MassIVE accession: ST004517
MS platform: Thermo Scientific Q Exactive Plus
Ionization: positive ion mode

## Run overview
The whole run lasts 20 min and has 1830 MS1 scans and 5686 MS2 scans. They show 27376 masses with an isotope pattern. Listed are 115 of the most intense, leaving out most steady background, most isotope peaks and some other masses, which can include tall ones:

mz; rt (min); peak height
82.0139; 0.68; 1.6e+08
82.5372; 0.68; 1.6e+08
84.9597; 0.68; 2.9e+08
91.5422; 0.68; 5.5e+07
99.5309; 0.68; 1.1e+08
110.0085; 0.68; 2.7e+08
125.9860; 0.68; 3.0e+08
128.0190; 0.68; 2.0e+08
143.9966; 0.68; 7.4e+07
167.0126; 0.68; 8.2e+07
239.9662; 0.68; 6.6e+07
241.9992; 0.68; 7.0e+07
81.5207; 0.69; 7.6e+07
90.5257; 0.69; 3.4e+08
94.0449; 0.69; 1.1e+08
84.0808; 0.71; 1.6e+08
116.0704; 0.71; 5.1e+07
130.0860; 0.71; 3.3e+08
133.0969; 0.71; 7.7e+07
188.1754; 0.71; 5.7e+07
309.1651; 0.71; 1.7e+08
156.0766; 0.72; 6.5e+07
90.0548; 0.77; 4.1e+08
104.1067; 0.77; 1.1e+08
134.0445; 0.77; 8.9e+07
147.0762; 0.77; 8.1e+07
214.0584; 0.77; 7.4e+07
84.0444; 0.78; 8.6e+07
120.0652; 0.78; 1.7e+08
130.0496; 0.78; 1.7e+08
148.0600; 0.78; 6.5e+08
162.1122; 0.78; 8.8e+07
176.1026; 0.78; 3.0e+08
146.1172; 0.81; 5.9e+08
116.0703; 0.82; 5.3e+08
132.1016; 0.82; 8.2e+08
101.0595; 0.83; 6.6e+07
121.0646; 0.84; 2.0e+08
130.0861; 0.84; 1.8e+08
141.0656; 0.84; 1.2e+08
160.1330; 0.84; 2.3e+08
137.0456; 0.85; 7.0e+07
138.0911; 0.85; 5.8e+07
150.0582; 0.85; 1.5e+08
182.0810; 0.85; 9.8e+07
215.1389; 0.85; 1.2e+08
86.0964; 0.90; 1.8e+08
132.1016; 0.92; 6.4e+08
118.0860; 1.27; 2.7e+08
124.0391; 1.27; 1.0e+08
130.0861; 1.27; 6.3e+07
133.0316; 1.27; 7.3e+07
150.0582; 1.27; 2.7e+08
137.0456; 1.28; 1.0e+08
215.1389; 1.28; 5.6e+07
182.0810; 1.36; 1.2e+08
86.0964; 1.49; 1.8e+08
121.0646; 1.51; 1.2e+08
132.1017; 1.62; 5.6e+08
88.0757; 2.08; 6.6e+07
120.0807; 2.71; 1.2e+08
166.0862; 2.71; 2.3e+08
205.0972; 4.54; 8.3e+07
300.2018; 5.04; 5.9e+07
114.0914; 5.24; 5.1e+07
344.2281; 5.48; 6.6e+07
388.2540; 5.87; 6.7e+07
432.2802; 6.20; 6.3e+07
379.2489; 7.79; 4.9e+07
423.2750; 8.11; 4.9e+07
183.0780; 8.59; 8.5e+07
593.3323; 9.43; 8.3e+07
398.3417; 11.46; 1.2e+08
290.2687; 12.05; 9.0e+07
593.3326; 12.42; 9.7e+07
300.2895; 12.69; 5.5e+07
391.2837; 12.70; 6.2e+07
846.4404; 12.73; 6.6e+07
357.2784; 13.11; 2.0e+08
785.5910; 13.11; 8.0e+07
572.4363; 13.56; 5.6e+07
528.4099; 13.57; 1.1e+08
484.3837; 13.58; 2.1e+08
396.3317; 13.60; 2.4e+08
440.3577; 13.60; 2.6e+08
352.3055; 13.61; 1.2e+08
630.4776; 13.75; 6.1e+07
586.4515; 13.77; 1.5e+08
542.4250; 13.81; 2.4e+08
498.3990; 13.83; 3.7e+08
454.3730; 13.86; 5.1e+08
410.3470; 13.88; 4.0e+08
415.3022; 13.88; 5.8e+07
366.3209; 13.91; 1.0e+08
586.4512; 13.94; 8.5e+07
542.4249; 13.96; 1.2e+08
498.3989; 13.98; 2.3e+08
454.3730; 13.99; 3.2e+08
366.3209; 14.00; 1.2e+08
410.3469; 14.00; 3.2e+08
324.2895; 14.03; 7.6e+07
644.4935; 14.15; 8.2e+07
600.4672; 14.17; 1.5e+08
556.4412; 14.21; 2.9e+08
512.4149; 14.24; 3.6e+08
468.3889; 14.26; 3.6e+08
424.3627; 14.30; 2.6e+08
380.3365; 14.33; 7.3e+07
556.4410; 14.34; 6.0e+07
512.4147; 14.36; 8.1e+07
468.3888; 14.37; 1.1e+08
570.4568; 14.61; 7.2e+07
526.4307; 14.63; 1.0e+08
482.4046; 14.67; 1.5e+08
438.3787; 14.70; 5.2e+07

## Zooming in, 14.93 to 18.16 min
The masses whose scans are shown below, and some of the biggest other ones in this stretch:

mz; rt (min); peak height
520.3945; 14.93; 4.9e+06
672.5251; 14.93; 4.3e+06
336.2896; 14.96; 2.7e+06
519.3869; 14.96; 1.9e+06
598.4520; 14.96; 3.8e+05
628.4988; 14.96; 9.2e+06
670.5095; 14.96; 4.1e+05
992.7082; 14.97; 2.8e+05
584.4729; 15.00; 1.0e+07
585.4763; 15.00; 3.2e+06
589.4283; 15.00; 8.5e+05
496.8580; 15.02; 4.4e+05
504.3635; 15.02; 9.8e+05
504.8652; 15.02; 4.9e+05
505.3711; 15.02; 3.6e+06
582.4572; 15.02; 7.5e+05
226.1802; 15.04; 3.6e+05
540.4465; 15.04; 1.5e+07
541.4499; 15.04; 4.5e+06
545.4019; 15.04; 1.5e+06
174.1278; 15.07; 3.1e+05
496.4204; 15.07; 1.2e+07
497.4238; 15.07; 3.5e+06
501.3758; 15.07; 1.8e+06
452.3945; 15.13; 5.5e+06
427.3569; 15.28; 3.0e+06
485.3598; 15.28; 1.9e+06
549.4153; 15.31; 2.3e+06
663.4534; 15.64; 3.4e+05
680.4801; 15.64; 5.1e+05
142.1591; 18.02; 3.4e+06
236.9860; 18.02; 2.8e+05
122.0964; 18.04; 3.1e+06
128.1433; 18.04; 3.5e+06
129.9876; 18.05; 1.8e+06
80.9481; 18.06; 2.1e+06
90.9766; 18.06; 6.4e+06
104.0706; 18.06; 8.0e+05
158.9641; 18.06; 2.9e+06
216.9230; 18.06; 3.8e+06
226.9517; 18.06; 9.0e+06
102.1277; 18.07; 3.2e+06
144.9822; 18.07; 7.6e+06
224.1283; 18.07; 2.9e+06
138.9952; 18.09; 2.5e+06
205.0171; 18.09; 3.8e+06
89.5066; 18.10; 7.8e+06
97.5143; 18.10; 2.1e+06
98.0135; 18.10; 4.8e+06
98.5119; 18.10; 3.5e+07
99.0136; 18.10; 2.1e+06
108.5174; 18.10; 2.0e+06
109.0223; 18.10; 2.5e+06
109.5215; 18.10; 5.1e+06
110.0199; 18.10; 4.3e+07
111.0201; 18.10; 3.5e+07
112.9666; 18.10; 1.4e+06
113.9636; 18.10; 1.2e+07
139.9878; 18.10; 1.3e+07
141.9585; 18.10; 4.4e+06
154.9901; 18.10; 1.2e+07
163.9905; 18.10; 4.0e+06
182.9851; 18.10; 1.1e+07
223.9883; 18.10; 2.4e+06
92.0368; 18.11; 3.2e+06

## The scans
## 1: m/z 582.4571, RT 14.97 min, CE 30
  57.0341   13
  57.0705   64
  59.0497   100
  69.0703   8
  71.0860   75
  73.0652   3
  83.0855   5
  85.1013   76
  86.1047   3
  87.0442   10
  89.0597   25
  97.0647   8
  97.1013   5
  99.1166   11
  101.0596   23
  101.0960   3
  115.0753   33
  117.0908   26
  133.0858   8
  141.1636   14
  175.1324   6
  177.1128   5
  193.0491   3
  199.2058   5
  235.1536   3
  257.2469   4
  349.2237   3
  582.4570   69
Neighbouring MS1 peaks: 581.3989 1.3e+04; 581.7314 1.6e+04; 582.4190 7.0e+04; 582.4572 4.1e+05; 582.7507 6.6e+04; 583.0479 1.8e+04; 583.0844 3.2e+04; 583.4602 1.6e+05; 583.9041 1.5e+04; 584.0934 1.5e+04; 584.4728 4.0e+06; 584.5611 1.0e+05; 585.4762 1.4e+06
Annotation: Ion C30H64NO9+, likely [M+NH4]+ of C30H60O9; structure open. (p = 0.77).
Peaks:
  m/z 582.4570 C30H64NO9+ precursor
  m/z 199.2058 C13H27O+
  m/z 177.1128 C8H17O4+
  m/z 175.1324 C9H19O3+
  m/z 141.1636 C10H21+
  m/z 117.0908 C6H13O2+
  m/z 115.0753 C6H11O2+
  m/z 101.0596 C5H9O2+
  m/z 99.1166 C7H15+
  m/z 97.1013 C7H13+
  m/z 97.0647 C6H9O+
  m/z 89.0597 C4H9O2+
  m/z 87.0442 C4H7O2+
  m/z 85.1013 C6H13+
  m/z 83.0855 C6H11+
  m/z 71.0860 C5H11+
  m/z 69.0703 C5H9+
  m/z 59.0497 C3H7O+
  m/z 57.0705 C4H9+
  m/z 57.0341 C3H5O+

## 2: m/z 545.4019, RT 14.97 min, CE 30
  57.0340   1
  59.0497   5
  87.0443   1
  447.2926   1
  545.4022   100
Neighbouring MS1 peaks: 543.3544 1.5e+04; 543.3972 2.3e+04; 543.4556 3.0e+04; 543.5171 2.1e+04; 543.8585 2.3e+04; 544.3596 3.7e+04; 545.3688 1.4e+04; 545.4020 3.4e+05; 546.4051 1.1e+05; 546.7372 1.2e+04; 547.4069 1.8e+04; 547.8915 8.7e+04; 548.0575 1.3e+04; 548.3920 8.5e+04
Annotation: Ion C28H58NaO8+, likely [M+Na]+ of C28H58O8; structure open. Another ion of the same compound would help confirm this. (p = 0.84).
Peaks:
  m/z 545.4022 C28H58NaO8+ precursor
  m/z 447.2926 C21H44NaO8+ (C7H14 lost)
  m/z 87.0443 C4H7O2+
  m/z 59.0497 C3H7O+
  m/z 57.0340 C3H5O+

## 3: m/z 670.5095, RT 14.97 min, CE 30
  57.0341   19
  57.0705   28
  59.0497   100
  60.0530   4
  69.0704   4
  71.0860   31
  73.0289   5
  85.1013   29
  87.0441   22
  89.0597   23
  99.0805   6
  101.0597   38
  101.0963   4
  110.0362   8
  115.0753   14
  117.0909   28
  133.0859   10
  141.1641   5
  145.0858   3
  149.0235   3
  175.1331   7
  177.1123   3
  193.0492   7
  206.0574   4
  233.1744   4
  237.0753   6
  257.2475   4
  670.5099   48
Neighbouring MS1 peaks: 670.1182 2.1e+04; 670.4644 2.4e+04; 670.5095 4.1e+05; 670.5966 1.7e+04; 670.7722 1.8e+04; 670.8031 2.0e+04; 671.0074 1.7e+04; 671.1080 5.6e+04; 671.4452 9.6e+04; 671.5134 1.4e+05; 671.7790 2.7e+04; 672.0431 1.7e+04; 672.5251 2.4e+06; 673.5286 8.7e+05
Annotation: Ion C34H72NO11+, likely [M+NH4]+ of C34H68O11; structure open. (p = 0.88).
Peaks:
  m/z 670.5099 C34H72NO11+ precursor
  m/z 257.2475 C16H33O2+
  m/z 237.0753 C12H13O5+
  m/z 193.0492 C10H9O4+
  m/z 175.1331 C9H19O3+
  m/z 141.1641 C10H21+
  m/z 117.0909 C6H13O2+
  m/z 115.0753 C6H11O2+
  m/z 101.0597 C5H9O2+
  m/z 99.0805 C6H11O+
  m/z 89.0597 C4H9O2+
  m/z 87.0441 C4H7O2+
  m/z 85.1013 C6H13+
  m/z 73.0289 C3H5O2+
  m/z 71.0860 C5H11+
  m/z 59.0497 C3H7O+
  m/z 57.0705 C4H9+
  m/z 57.0341 C3H5O+

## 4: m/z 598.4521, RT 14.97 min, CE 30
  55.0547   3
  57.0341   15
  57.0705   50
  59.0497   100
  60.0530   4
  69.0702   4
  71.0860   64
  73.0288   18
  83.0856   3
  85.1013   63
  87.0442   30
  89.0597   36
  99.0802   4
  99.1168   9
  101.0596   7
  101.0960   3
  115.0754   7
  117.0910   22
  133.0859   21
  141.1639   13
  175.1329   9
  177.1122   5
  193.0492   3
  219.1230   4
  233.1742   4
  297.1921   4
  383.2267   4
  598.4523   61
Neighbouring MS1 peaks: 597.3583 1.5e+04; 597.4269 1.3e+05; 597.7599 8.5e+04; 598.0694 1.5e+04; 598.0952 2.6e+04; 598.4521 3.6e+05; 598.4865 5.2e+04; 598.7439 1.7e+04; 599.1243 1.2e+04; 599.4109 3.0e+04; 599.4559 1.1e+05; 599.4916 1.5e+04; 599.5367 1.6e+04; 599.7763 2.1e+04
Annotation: Ion C30H64NO10+, likely [M+NH4]+ of C30H60O10; structure open. (p = 0.75).
Peaks:
  m/z 598.4523 C30H64NO10+ precursor
  m/z 297.1921 C13H29O7+
  m/z 233.1742 C12H25O4+
  m/z 219.1230 C10H19O5+
  m/z 177.1122 C8H17O4+
  m/z 175.1329 C9H19O3+
  m/z 141.1639 C10H21+
  m/z 117.0910 C6H13O2+
  m/z 115.0754 C6H11O2+
  m/z 101.0596 C5H9O2+
  m/z 99.1168 C7H15+
  m/z 99.0802 C6H11O+
  m/z 89.0597 C4H9O2+
  m/z 87.0442 C4H7O2+
  m/z 85.1013 C6H13+
  m/z 73.0288 C3H5O2+
  m/z 71.0860 C5H11+
  m/z 69.0702 C5H9+
  m/z 59.0497 C3H7O+
  m/z 57.0705 C4H9+
  m/z 57.0341 C3H5O+

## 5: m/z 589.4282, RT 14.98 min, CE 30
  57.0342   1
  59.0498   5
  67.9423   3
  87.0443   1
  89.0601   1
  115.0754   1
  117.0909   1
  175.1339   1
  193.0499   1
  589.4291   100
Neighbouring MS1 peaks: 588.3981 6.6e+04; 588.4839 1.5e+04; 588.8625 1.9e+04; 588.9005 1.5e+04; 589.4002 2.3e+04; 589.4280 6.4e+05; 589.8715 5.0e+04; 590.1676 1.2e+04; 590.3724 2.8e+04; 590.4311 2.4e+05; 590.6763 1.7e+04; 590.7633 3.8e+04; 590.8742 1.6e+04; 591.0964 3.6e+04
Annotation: Ion C30H62NaO9+, likely [M+Na]+ of C30H62O9; structure open. Another ion of the same compound would help confirm this. (p = 0.81).
Peaks:
  m/z 589.4291 C30H62NaO9+ precursor
  m/z 175.1339 C9H19O3+
  m/z 117.0909 C6H13O2+
  m/z 115.0754 C6H11O2+
  m/z 89.0601 C4H9O2+
  m/z 87.0443 C4H7O2+
  m/z 59.0498 C3H7O+
  m/z 57.0342 C3H5O+

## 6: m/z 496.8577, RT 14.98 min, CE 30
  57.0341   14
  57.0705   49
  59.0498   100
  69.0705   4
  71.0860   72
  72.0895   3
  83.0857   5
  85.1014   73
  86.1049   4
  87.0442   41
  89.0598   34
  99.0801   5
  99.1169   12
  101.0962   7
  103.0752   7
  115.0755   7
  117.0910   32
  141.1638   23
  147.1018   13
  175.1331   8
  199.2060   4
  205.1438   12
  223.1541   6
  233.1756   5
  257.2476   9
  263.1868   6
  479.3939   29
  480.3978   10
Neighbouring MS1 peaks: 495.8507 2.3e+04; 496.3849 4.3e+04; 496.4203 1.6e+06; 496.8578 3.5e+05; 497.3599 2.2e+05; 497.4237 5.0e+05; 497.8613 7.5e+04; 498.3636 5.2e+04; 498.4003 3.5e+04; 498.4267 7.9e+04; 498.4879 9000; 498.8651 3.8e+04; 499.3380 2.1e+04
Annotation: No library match. No formula scored well. By mass alone: 147.1018 C7H15O3+, 141.1638 C10H21+, 117.0910 C6H13O2+, 115.0755 C6H11O2+, 103.0752 C5H11O2+, 101.0962 C6H13O+, 99.1169 C7H15+, 89.0598 C4H9O2+, 87.0442 C4H7O2+, 85.1014 C6H13+, 83.0857 C6H11+, 71.0860 C5H11+, 59.0498 C3H7O+, 57.0705 C4H9+, 57.0341 C3H5O+. Often a marker: 89.0598 (polyethylene glycol unit); isomers are possible. The spectrum may be mixed.

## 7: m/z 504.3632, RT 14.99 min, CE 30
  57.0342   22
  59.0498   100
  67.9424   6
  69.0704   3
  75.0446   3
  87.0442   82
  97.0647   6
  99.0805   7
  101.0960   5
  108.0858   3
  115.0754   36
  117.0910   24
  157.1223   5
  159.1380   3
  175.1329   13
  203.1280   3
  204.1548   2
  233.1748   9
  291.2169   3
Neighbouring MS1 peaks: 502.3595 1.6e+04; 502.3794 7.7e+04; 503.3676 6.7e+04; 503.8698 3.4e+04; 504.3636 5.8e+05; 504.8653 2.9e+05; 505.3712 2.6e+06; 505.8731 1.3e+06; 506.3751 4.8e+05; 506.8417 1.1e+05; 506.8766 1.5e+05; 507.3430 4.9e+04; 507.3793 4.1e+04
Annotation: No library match. No formula scored well. By mass alone: 117.0910 C6H13O2+, 115.0754 C6H11O2+, 101.0960 C6H13O+, 99.0805 C6H11O+, 97.0647 C6H9O+, 87.0442 C4H7O2+, 59.0498 C3H7O+, 57.0342 C3H5O+.

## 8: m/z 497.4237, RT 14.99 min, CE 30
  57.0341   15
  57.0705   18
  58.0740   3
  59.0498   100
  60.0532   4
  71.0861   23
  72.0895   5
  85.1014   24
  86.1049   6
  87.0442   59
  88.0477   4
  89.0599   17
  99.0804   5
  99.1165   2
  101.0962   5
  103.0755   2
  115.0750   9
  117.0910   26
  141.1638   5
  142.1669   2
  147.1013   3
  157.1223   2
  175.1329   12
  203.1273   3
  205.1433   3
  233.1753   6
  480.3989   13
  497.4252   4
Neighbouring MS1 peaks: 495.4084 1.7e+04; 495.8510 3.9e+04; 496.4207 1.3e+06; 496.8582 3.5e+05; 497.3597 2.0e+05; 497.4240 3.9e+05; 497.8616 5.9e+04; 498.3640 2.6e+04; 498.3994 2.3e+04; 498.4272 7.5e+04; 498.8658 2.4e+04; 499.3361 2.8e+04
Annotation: Ion C26H58NO7+, likely [M+NH4]+ of C26H54O7; structure open. What was isolated is the M+1 isotope of that ion. (p = 0.92) The spectrum may be mixed.

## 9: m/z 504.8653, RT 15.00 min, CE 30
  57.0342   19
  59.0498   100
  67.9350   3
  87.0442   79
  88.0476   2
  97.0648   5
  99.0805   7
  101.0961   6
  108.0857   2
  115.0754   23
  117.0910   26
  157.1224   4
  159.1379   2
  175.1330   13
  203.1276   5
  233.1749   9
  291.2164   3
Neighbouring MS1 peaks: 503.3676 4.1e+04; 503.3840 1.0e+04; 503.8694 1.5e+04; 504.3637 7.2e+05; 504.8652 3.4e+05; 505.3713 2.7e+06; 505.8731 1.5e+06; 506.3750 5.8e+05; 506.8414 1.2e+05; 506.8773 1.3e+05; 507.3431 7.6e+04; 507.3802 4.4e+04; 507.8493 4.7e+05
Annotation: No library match. No formula scored well. By mass alone: 117.0910 C6H13O2+, 115.0754 C6H11O2+, 101.0961 C6H13O+, 99.0805 C6H11O+, 87.0442 C4H7O2+, 59.0498 C3H7O+, 57.0342 C3H5O+. The spectrum may be mixed.

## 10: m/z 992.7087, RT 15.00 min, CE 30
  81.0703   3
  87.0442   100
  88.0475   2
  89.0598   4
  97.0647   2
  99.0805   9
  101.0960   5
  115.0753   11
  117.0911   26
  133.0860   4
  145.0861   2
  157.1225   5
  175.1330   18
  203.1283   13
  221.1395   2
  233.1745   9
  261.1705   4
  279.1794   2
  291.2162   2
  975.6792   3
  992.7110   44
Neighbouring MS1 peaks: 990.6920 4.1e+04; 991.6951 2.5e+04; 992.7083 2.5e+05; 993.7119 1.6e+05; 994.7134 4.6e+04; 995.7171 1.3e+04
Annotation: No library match. No formula scored well. By mass alone: 157.1225 C9H17O2+, 117.0911 C6H13O2+, 115.0753 C6H11O2+, 101.0960 C6H13O+, 99.0805 C6H11O+, 87.0442 C4H7O2+.

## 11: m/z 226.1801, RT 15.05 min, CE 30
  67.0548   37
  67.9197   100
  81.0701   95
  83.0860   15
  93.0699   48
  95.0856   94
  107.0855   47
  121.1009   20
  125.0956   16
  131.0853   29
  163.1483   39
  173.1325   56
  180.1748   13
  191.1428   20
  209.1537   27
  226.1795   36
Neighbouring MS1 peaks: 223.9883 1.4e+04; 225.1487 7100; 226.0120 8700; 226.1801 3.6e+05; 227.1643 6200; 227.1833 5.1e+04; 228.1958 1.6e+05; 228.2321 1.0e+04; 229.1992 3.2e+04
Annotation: The ion is C13H24NO2+. (p = 0.98).
Peaks:
  m/z 226.1795 C13H24NO2+ precursor
  m/z 209.1537 C13H21O2+ (NH3 lost)
  m/z 191.1428 C13H19O+ (H2O + NH3 lost)
  m/z 180.1748 C12H22N+ (CH2O2 lost)
  m/z 173.1325 C13H17+ (2 H2O + NH3 lost)
  m/z 163.1483 C12H19+ (CH5NO2 lost)
  m/z 131.0853 C10H11+
  m/z 125.0956 C8H13O+
  m/z 121.1009 C9H13+
  m/z 107.0855 C8H11+
  m/z 95.0856 C7H11+
  m/z 93.0699 C7H9+
  m/z 83.0860 C6H11+
  m/z 81.0701 C6H9+
  m/z 67.0548 C5H7+

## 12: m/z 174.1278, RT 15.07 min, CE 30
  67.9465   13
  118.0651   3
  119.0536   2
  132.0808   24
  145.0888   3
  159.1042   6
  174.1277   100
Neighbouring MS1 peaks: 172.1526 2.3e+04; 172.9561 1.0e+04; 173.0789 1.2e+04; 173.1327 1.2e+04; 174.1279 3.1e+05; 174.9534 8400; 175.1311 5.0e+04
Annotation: Tentatively 2,2,4-Trimethyl-1,2-dihydroquinoline, CC1=CC(C)(C)Nc2ccccc21 (C12H15N, [M+H]+). (p = 0.55).
Ranked candidates for C12H15N [M+H]+:
  2,2,4-Trimethyl-1,2-dihydroquinoline, CC1=CC(C)(C)Nc2ccccc21 0.55
  other 0.45
Peaks:
  m/z 174.1277 C12H16N+ precursor
  m/z 159.1042 C11H13N+•
  m/z 145.0888 C10H11N+•
  m/z 132.0808 C9H10N+ (C3H6 lost)
  m/z 118.0651 C8H8N+ (C4H8 lost)

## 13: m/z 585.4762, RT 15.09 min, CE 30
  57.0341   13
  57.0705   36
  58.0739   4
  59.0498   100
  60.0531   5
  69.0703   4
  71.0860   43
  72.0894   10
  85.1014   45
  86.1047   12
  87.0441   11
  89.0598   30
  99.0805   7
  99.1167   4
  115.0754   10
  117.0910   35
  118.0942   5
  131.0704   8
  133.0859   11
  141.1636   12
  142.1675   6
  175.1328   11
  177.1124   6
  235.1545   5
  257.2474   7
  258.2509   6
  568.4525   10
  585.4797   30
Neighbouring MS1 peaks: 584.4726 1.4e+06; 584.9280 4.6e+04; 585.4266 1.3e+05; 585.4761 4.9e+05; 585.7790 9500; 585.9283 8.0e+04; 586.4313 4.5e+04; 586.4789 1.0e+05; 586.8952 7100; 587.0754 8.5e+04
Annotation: Ion C30H66NO9+, likely [M+NH4]+ of C30H62O9; structure open. (p = 0.88) Class: Organooxygen compounds. What was isolated is the M+1 isotope of that ion.

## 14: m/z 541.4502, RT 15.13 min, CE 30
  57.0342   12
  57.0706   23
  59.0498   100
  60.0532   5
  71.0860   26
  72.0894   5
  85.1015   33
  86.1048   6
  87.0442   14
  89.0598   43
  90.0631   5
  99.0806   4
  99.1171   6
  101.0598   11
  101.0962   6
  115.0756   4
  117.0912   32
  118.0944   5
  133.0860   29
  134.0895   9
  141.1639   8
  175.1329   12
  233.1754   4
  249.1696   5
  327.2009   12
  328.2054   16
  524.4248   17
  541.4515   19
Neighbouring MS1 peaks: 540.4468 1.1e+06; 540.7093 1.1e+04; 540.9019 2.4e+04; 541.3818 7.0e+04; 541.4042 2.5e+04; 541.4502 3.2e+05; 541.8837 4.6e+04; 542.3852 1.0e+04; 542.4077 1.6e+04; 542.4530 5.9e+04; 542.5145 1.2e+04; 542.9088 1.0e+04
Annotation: Ion C28H62NO8+, likely [M+NH4]+ of C28H58O8; structure open. What was isolated is the M+1 isotope of that ion. (p = 0.88)

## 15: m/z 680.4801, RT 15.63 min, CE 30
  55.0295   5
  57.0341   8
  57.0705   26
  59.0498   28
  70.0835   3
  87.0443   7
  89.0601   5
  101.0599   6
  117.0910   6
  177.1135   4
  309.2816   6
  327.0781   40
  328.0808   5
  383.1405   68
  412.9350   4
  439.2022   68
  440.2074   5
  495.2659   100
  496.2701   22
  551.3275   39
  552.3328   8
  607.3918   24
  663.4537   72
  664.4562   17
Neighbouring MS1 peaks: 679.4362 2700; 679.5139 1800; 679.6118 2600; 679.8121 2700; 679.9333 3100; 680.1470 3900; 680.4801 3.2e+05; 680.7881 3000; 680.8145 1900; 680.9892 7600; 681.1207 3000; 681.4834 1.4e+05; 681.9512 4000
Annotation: [M+NH4]+ of C42H63O4P, probably Tris(2,4-di-tert-butylphenyl)phosphate, CC(C)(C)c1ccc(OP(=O)(Oc2ccc(C(C)(C)C)cc2C(C)(C)C)Oc2ccc(C(C)(C)C)cc2C(C)(C)C)c(C(C)(C)C)c1. (p = 0.84).
Ranked candidates for C42H63O4P [M+NH4]+:
  Tris(2,4-di-tert-butylphenyl)phosphate, CC(C)(C)c1ccc(OP(=O)(Oc2ccc(C(C)(C)C)cc2C(C)(C)C)Oc2ccc(C(C)(C)C)cc2C(C)(C)C)c(C(C)(C)C)c1 0.84
  other 0.16
Peaks:
  m/z 663.4537 C42H64O4P+ (NH3 lost)
  m/z 607.3918 C38H56O4P+ (C4H11N lost)
  m/z 551.3275 C34H48O4P+
  m/z 495.2659 C30H40O4P+
  m/z 439.2022 C26H32O4P+
  m/z 383.1405 C22H24O4P+
  m/z 327.0781 C18H16O4P+
  m/z 59.0498 C3H7O+
  m/z 57.0705 C4H9+ (piece *C(C)(C)C)
  m/z 57.0341 C3H5O+

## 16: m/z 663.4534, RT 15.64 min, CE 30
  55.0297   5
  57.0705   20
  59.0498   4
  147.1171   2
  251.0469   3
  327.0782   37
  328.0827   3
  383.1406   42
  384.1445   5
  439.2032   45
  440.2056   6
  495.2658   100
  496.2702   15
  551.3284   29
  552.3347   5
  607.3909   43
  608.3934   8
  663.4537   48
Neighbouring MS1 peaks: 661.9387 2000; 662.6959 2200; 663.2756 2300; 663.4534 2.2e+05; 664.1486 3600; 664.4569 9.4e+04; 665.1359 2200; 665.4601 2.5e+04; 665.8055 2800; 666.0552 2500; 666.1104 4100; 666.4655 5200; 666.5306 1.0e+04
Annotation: Comes out with scan 15, and the two masses fit one molecule, C42H63O4P, as [M+NH4]+ there and [M+H]+ here. [M+H]+ of Tris(2,4-di-tert-butylphenyl)phosphate (C42H63O4P); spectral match. CC(C)(C)c1ccc(OP(=O)(Oc2ccc(C(C)(C)C)cc2C(C)(C)C)Oc2ccc(C(C)(C)C)cc2C(C)(C)C)c(C(C)(C)C)c1.
Peaks:
  m/z 663.4537 C42H64O4P+ precursor
  m/z 607.3909 C38H56O4P+ (C4H8 lost)
  m/z 551.3284 C34H48O4P+
  m/z 495.2658 C30H40O4P+
  m/z 439.2032 C26H32O4P+
  m/z 383.1406 C22H24O4P+
  m/z 327.0782 C18H16O4P+

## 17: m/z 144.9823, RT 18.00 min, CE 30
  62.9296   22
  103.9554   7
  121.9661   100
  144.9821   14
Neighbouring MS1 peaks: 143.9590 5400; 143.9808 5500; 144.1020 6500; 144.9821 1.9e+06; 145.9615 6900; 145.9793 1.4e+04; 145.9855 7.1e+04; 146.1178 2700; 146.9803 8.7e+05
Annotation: Reads as inorganic or metal-containing ion. (p = 0.80)

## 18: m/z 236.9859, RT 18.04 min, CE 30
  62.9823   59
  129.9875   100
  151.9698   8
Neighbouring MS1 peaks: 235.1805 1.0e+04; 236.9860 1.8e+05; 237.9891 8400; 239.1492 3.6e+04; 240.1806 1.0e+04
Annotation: Reads as inorganic or metal-containing ion. (p = 0.80)

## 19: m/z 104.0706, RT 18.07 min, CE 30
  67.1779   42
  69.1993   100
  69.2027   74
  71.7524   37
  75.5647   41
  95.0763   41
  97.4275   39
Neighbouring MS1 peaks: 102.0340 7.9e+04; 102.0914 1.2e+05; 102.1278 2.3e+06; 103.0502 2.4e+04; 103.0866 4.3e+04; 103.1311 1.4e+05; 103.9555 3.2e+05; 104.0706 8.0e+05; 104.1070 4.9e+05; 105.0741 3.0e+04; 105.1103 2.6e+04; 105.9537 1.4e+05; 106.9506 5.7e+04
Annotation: Ion formula probably C4H10NO2+. Another ion of the same compound would help confirm this. Some main peaks are unassigned, so the spectrum may be mixed. The spectrum may be mixed.

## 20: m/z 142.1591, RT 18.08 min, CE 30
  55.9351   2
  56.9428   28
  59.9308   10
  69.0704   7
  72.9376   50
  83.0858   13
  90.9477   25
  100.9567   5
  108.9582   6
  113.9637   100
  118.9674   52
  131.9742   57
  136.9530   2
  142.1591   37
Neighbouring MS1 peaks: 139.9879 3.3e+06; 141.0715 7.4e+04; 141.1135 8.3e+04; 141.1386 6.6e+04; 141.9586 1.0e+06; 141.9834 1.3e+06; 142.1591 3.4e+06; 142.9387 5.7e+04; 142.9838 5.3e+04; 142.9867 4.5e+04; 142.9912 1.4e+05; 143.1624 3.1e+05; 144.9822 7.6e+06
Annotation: Ion formula probably C9H20N+. Some main peaks are unassigned, so the spectrum may be mixed.

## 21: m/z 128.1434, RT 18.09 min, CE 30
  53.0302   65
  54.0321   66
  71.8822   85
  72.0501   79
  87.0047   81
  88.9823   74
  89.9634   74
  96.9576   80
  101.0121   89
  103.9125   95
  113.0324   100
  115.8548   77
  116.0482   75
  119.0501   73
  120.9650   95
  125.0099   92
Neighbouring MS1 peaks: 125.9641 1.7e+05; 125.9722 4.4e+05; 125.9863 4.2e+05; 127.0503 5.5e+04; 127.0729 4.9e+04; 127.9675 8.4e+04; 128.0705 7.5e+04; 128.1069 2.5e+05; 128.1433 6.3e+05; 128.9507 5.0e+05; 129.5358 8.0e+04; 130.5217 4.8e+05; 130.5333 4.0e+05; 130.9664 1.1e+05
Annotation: The ion is C8H18N+. Some main peaks are unassigned, so the spectrum may be mixed.

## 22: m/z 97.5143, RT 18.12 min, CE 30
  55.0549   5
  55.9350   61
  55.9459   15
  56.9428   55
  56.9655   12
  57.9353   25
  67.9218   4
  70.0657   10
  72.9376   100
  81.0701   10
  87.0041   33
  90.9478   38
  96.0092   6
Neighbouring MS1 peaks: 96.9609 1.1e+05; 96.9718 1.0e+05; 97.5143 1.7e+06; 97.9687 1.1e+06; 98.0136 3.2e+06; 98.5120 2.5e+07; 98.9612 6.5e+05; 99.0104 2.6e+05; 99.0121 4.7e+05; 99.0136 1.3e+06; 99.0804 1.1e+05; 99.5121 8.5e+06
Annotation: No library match. No formula scored well. The spectrum may be mixed.

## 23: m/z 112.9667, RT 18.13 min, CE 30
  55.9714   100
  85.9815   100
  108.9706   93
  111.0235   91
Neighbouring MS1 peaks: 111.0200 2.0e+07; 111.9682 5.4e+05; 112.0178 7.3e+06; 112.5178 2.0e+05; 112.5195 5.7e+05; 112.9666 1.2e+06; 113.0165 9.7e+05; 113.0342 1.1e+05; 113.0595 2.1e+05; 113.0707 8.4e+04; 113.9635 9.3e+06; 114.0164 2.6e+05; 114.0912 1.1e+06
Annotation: Reads as inorganic or metal-containing ion. (p = 0.65) The spectrum may be mixed.

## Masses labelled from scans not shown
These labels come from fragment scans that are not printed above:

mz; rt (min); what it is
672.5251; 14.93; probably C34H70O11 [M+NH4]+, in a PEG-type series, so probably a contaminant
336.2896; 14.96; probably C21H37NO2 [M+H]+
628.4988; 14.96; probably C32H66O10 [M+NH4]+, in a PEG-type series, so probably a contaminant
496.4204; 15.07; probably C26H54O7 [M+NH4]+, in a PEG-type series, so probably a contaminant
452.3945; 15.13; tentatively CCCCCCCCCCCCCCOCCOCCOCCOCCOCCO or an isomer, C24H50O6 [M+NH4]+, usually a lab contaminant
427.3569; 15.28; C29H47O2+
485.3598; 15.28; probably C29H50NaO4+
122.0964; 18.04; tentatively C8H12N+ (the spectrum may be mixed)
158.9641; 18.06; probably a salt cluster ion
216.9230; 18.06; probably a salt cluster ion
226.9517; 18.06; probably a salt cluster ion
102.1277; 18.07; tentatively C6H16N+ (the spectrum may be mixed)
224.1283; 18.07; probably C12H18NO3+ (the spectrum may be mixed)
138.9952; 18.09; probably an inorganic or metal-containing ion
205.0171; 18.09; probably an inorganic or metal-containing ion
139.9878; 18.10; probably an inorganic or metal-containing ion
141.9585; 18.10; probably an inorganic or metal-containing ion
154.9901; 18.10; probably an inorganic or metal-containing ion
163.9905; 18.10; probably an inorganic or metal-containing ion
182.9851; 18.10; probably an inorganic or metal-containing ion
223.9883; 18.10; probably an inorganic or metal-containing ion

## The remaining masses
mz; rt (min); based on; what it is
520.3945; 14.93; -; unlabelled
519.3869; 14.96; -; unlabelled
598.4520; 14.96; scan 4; probably C30H60O10 [M+NH4]+
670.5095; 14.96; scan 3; probably C34H68O11 [M+NH4]+
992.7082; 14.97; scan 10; unlabelled
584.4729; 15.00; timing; probably [M+NH4]+ of the molecule that gives 589.4283 (C30H62O9)
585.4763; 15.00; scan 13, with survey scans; probably an isotope peak of 584.4729
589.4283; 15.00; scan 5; probably C30H62O9 [M+Na]+
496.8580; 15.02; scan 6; unlabelled
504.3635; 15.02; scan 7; unlabelled
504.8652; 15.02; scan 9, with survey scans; probably an isotope peak of 504.3635
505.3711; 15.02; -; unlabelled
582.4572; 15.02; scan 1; probably C30H60O9 [M+NH4]+
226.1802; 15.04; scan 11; C13H24NO2+
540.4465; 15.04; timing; probably [M+NH4]+ of the molecule that gives 545.4019 (C28H58O8)
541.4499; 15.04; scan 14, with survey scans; probably an isotope peak of 540.4465
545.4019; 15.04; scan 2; probably C28H58O8 [M+Na]+
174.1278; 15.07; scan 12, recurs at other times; tentatively 2,2,4-Trimethyl-1,2-dihydroquinoline, C12H15N [M+H]+, usually a lab contaminant (perhaps background, or a peak's tail)
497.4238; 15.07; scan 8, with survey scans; probably an isotope peak of 496.4204
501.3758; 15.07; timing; probably [M+Na]+ of the molecule that gives 496.4204 (C26H54O7), in a PEG-type series, so probably a contaminant
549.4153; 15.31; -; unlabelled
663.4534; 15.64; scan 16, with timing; probably [M+H]+ of the molecule that gives 680.4801 (likely Tris(2,4-di-tert-butylphenyl)phosphate), usually a lab contaminant
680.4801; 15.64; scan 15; likely Tris(2,4-di-tert-butylphenyl)phosphate, C42H63O4P [M+NH4]+, usually a lab contaminant
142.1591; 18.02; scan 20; tentatively C9H20N+ (the spectrum may be mixed)
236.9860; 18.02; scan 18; probably an inorganic or metal-containing ion
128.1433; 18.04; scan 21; probably C8H18N+ (the spectrum may be mixed)
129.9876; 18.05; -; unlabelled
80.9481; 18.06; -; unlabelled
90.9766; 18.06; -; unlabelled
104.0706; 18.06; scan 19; tentatively C4H10NO2+ (the spectrum may be mixed)
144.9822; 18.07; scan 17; probably an inorganic or metal-containing ion
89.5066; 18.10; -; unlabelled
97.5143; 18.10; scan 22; unlabelled
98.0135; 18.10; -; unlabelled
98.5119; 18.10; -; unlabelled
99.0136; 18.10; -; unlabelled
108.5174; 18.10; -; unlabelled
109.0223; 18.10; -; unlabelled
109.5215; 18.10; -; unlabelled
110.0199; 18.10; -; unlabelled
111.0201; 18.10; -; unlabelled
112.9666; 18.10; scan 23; probably an inorganic or metal-containing ion
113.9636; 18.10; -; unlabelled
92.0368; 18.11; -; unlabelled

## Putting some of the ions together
- At 15.00 min, 2 masses probably come from one molecule, C30H62O9: 589.4283 [M+Na]+ and 584.4729 [M+NH4]+.
- At 15.04 min, 2 masses probably come from one molecule, C28H58O8: 545.4019 [M+Na]+ and 540.4465 [M+NH4]+.
- At 15.07 min, 2 masses probably come from one molecule, C26H54O7, in a PEG-type series, so probably a contaminant: 496.4204 [M+NH4]+ and 501.3758 [M+Na]+.
- At 15.64 min, 2 masses probably come from one molecule, likely Tris(2,4-di-tert-butylphenyl)phosphate (C42H63O4P), usually a lab contaminant: 680.4801 [M+NH4]+ and 663.4534 [M+H]+.